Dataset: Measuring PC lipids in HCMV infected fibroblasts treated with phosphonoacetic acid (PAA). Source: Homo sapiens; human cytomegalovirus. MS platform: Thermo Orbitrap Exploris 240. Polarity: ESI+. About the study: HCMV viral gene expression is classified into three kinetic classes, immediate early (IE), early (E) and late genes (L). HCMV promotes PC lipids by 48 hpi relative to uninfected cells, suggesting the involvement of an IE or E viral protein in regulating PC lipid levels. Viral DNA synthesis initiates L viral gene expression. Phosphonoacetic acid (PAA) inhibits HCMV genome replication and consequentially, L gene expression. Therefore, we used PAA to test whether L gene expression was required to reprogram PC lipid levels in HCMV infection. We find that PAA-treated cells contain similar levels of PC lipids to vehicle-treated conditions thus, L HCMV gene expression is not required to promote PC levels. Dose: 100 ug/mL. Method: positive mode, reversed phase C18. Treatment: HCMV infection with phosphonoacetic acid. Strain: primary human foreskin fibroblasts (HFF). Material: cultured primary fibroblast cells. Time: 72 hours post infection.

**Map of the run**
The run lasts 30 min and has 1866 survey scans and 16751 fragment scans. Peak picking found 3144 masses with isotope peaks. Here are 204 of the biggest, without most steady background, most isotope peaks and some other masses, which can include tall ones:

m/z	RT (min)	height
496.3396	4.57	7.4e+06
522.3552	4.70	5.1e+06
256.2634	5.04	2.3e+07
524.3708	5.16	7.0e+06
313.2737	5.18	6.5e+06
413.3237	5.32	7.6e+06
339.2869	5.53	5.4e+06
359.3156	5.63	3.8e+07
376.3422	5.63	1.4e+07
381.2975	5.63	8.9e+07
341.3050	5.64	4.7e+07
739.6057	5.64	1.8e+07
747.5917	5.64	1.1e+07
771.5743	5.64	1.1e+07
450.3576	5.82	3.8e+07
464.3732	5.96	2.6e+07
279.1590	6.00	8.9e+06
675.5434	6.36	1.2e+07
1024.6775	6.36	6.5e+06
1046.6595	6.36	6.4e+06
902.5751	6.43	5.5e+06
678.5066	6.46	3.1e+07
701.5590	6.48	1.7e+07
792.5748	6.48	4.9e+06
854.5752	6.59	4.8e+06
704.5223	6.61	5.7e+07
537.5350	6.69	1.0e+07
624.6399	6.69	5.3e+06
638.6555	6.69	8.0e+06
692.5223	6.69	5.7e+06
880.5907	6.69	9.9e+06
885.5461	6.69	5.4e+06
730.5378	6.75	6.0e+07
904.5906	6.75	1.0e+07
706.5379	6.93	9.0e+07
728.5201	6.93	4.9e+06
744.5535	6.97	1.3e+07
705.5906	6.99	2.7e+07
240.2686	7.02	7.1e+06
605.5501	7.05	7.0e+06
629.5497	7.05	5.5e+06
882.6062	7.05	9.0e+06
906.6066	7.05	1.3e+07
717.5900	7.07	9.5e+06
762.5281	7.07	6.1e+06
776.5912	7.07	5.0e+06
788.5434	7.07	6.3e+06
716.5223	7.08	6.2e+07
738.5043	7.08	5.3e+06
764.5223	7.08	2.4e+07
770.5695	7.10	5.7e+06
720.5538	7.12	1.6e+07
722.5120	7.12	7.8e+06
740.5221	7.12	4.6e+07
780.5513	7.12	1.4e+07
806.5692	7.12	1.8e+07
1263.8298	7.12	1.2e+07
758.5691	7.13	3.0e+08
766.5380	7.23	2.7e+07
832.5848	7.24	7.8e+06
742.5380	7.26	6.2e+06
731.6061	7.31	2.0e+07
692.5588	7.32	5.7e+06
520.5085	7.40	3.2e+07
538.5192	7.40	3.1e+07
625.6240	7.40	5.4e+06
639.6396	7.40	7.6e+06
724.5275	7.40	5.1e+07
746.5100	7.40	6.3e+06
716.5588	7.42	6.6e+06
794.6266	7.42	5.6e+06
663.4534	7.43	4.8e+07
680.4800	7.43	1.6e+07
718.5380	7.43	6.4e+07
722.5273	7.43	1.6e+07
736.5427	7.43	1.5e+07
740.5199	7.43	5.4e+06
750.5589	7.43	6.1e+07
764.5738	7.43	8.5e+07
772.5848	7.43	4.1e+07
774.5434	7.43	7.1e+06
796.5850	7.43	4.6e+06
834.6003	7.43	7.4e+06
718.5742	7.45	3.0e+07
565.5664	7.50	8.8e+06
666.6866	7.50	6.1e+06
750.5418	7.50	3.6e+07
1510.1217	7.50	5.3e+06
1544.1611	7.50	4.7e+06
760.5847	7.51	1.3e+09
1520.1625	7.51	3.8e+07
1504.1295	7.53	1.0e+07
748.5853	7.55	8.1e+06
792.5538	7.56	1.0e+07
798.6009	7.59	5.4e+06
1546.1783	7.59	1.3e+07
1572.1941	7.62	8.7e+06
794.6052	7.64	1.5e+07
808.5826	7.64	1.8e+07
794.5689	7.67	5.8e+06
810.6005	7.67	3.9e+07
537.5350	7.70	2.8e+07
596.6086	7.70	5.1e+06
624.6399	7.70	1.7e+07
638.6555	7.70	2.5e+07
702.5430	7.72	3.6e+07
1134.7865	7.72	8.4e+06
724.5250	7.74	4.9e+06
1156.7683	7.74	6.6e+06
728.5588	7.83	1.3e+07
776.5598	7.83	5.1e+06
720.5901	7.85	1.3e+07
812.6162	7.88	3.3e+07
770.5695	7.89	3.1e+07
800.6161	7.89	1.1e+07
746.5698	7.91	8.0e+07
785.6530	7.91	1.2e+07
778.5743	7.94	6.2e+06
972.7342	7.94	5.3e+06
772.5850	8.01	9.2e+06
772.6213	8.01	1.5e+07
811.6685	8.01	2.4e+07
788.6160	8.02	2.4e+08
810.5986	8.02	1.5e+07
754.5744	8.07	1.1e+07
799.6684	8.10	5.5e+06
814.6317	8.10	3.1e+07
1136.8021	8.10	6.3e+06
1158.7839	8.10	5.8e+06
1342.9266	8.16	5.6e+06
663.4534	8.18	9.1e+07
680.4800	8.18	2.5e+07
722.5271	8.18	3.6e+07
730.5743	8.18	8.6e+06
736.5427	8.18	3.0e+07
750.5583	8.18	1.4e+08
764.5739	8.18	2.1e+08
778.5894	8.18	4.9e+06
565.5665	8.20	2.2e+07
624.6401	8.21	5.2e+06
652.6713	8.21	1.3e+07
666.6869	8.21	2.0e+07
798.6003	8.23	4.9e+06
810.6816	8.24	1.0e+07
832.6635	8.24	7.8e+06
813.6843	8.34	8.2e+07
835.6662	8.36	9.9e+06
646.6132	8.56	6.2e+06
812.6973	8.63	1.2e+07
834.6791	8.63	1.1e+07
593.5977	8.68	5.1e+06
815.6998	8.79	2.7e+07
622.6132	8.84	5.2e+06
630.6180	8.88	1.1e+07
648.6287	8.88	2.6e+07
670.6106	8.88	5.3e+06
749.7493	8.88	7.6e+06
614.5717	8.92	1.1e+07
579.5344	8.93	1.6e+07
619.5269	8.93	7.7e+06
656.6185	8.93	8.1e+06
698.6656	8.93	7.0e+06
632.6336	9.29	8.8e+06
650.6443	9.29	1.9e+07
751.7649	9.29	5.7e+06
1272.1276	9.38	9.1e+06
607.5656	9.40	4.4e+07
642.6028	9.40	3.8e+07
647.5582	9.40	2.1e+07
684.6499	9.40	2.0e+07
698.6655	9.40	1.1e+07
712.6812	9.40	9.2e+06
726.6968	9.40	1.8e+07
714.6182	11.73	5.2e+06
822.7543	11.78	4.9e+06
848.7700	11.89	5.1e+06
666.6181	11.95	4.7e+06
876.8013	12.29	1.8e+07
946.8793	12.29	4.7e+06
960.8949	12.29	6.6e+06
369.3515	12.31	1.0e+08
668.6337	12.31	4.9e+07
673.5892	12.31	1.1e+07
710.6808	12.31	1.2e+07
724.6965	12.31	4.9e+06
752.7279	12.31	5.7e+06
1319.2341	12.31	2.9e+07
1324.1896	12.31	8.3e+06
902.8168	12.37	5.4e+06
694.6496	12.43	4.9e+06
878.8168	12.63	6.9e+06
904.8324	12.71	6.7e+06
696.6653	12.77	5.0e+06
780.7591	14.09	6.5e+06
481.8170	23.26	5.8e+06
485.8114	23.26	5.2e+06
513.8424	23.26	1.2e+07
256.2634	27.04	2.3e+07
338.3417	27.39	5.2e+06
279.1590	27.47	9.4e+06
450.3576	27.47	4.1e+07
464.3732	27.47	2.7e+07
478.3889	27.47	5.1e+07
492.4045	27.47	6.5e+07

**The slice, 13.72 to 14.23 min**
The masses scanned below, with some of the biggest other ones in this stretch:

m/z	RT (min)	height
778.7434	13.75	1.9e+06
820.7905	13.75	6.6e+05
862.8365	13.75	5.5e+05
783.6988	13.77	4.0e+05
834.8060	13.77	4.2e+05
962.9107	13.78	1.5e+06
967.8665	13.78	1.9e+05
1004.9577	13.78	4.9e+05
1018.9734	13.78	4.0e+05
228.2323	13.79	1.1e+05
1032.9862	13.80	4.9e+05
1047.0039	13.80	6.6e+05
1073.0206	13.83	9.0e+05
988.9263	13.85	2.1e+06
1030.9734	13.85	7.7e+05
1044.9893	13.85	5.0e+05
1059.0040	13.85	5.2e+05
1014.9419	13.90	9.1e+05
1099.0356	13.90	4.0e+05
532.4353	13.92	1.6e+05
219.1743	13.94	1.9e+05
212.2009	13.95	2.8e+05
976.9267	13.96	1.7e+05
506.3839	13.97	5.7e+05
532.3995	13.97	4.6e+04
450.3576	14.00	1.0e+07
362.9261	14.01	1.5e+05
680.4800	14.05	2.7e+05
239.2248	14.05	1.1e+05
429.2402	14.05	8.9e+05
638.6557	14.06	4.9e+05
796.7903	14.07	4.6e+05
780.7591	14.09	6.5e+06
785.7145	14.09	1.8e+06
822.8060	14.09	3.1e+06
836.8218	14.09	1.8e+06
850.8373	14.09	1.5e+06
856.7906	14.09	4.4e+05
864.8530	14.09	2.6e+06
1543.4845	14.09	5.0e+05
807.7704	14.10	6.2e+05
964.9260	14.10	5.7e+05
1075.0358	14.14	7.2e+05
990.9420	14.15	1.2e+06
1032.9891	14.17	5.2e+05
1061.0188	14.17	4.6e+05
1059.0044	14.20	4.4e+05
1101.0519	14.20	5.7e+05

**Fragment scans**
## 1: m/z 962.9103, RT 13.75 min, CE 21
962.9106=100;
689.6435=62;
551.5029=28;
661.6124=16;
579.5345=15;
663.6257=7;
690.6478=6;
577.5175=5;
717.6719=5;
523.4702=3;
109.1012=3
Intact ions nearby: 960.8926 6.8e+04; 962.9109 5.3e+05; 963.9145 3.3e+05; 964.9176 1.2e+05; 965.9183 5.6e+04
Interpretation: Lipid: TG 58:1 (C61H116O6, [M+NH4]+).
Fragment ions:
  962.9106 = C61H120NO6+ precursor
  689.6435 = C45H85O4+
  661.6124 = C43H81O4+
  579.5345 = C37H71O4+
  577.5175 = C37H69O4+
  551.5029 = C35H67O4+
  109.1012 = C8H13+

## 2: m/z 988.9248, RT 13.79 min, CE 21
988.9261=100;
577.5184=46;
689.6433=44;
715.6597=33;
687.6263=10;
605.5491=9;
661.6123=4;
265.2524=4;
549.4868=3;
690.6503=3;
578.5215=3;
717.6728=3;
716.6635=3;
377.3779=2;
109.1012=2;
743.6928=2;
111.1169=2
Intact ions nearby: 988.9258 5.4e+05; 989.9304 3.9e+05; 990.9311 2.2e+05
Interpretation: triacylglycerol; TG 60:2; C63H118O6; [M+NH4]+.
Fragment ions:
  988.9261 = C63H122NO6+ precursor
  743.6928 = C49H91O4+
  715.6597 = C47H87O4+
  689.6433 = C45H85O4+
  661.6123 = C43H81O4+
  605.5491 = C39H73O4+
  577.5184 = C37H69O4+
  549.4868 = C35H65O4+
  377.3779 = C26H49O+
  265.2524 = C18H33O+
  111.1169 = C8H15+
  109.1012 = C8H13+

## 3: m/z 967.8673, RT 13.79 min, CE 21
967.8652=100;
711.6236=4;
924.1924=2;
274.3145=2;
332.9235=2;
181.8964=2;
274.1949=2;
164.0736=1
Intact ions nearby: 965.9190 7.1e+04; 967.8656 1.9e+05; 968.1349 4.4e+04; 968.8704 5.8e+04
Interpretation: Elutes with scan 1, and the two masses fit one molecule, C61H116O6, as [M+NH4]+ there and [M+Na]+ here. That would make the ion C61H116NaO6+.

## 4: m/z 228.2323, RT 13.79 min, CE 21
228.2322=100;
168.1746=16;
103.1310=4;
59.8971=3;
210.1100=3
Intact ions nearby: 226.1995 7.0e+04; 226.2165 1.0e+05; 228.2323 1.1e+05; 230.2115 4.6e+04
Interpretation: Best ion formula, uncertain: C14H30NO+. (p = 0.83).
Fragment ions:
  228.2322 = C14H30NO+ precursor
  168.1746 = C11H22N+ (loss of C3H8O)

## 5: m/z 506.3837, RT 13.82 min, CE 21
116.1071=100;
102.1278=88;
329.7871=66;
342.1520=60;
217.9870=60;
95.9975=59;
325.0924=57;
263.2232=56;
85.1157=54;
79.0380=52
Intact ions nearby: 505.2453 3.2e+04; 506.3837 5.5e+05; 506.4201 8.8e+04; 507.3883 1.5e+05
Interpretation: Best ion formula, uncertain: C30H52NO5+. A better scan would help confirm this. Much of the strong signal is not assigned to this ion.

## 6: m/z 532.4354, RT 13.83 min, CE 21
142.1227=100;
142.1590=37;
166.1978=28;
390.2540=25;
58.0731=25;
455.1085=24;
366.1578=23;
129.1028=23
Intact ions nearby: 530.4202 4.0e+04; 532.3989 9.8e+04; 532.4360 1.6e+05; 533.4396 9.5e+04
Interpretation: Ranked ion formulas (unconfirmed): C33H58NO4+ 0.15. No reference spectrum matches.

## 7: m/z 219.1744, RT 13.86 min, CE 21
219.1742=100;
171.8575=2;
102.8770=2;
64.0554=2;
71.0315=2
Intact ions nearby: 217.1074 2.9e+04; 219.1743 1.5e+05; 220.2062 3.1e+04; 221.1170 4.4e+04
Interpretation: Best ion formula, uncertain: C15H23O+. A better scan would help confirm this.

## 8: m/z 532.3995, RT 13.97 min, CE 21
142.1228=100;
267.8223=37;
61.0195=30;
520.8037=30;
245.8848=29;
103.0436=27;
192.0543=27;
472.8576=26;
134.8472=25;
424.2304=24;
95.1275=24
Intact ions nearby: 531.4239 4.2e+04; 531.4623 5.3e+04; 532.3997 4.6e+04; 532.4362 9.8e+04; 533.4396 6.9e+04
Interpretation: Best ion formula, uncertain: C32H54NO5+. Much of the strong signal is not assigned to this ion. The spectrum may be mixed.

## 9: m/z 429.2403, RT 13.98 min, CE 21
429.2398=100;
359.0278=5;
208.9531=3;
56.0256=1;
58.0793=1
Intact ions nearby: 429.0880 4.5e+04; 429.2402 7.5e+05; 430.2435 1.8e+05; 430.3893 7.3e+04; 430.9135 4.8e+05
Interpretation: Likely siloxane background ion. A better scan would help confirm this. (p = 0.93)

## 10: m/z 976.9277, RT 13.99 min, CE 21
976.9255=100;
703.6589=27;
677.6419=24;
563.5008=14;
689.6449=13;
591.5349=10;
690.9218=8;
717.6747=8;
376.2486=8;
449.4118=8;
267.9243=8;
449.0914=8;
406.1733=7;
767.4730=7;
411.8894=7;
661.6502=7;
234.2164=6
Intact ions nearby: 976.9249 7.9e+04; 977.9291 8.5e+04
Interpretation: Best ion formula, uncertain: C62H122NO6+.

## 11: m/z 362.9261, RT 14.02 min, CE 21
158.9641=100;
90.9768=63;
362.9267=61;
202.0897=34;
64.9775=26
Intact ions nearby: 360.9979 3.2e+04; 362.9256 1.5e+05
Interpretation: Likely salt cluster ion. (p = 0.65)

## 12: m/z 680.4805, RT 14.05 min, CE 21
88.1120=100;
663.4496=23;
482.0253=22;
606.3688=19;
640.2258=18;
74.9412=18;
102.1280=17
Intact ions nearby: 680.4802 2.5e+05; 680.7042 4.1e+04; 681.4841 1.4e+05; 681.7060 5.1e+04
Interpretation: Ion formula C42H67NO4P+; adduct and structure open. This ion alone may not settle the call. (p = 0.93)

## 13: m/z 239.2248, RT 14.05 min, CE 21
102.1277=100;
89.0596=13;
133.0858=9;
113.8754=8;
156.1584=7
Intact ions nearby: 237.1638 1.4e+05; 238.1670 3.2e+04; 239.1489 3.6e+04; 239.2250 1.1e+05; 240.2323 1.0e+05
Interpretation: Formula: undetermined. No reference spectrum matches.

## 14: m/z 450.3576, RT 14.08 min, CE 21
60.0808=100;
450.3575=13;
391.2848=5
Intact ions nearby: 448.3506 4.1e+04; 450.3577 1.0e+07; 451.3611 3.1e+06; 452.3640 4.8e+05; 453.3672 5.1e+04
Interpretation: Ion formula C27H48NO4+; adduct and structure open. (p = 0.97).
Fragment ions:
  450.3575 = C27H48NO4+ precursor
  391.2848 = C24H39O4+ (loss of C3H9N)
  60.0808 = C3H10N+

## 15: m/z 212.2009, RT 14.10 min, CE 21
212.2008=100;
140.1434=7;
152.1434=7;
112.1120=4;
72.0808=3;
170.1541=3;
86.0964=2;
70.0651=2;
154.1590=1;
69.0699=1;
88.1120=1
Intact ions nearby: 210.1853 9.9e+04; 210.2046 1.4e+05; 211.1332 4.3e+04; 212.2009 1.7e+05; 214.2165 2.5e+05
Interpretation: Ion formula C13H26NO+; adduct and structure open. (p = 0.99).
Fragment ions:
  212.2008 = C13H26NO+ precursor
  170.1541 = C10H20NO+ (loss of C3H6)
  154.1590 = C10H20N+ (loss of C3H6O)
  152.1434 = C10H18N+ (loss of C3H8O)
  140.1434 = C9H18N+ (loss of C4H8O)
  112.1120 = C7H14N+
  88.1120 = C5H14N+
  86.0964 = C5H12N+
  72.0808 = C4H10N+
  70.0651 = C4H8N+
  69.0699 = C5H9+

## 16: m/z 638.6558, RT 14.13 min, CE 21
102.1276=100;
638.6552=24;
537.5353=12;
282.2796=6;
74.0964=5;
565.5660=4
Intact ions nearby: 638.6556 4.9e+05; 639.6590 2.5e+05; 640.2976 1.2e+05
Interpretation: Ranked ion formulas (unconfirmed): C40H84N3O2+ 0.53. Under C40H84N3O2+: assigned product ions: 565.5660 C36H73N2O2+, 537.5353 C34H69N2O2+, 282.2796 C18H36NO+, 102.1276 C6H16N+, 74.0964 C4H12N+. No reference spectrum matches.

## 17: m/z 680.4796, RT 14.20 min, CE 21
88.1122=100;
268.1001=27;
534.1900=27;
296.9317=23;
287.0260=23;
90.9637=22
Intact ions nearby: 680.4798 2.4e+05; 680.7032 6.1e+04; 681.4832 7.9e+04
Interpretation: Ion formula C42H67NO4P+; adduct and structure open. This ion alone may not settle the call.

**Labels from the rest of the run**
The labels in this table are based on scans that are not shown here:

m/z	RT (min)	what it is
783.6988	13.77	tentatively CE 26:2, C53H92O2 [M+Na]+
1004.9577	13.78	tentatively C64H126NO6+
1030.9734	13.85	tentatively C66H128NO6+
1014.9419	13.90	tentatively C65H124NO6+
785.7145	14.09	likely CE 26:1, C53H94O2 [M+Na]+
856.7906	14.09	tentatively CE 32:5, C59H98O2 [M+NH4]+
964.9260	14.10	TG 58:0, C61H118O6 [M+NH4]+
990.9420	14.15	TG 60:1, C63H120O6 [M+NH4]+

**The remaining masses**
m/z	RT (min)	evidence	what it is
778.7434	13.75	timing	probably [M+NH4]+ of the molecule that gives 783.6988 (tentatively CE 26:2)
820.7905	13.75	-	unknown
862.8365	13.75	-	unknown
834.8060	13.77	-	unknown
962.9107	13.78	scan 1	TG 58:1, C61H116O6 [M+NH4]+
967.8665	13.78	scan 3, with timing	probably [M+Na]+ of the molecule that gives 962.9107 (TG 58:1)
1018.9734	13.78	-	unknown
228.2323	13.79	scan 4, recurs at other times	tentatively C14H30NO+ (perhaps background, or a peak's tail)
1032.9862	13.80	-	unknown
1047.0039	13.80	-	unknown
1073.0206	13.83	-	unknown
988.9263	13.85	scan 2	TG 60:2, C63H118O6 [M+NH4]+
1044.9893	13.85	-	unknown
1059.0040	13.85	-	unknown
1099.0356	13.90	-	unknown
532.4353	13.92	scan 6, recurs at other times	unknown (perhaps background, or a peak's tail)
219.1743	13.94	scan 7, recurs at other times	tentatively C15H23O+ (perhaps background, or a peak's tail)
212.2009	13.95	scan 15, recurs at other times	C13H26NO+ (perhaps background, or a peak's tail)
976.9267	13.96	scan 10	tentatively C62H122NO6+
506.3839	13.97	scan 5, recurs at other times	tentatively C30H52NO5+ (the spectrum may be mixed) (perhaps background, or a peak's tail)
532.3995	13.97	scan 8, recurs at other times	tentatively C32H54NO5+ (the spectrum may be mixed) (perhaps background, or a peak's tail)
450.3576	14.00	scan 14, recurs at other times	C27H48NO4+ (perhaps background, or a peak's tail)
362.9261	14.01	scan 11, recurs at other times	probably a salt cluster ion (perhaps background, or a peak's tail)
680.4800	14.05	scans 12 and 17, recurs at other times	probably C42H67NO4P+ (perhaps background, or a peak's tail)
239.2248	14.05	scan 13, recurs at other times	unknown (perhaps background, or a peak's tail)
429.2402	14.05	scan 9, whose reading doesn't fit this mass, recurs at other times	unknown (perhaps background, or a peak's tail)
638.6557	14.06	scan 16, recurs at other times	unknown (perhaps background, or a peak's tail)
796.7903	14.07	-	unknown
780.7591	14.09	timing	probably [M+NH4]+ of the molecule that gives 785.7145 (likely CE 26:1)
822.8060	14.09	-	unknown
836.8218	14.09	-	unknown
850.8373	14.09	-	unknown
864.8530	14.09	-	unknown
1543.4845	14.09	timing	probably [2M+NH4]+ of the molecule that gives 785.7145 (likely CE 26:1)
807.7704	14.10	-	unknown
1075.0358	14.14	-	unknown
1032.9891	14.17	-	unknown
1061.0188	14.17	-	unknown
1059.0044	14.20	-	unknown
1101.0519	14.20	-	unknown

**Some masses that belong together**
- At 13.77 min, 2 masses probably come from one molecule, tentatively CE 26:2 (C53H92O2): 783.6988 [M+Na]+ and 778.7434 [M+NH4]+.
- At 13.78 min, 2 masses probably come from one molecule, TG 58:1 (C61H116O6): 962.9107 [M+NH4]+ and 967.8665 [M+Na]+.
- At 14.09 min, 3 masses probably come from one molecule, likely CE 26:1 (C53H94O2): 785.7145 [M+Na]+, 780.7591 [M+NH4]+ and 1543.4845 [2M+NH4]+.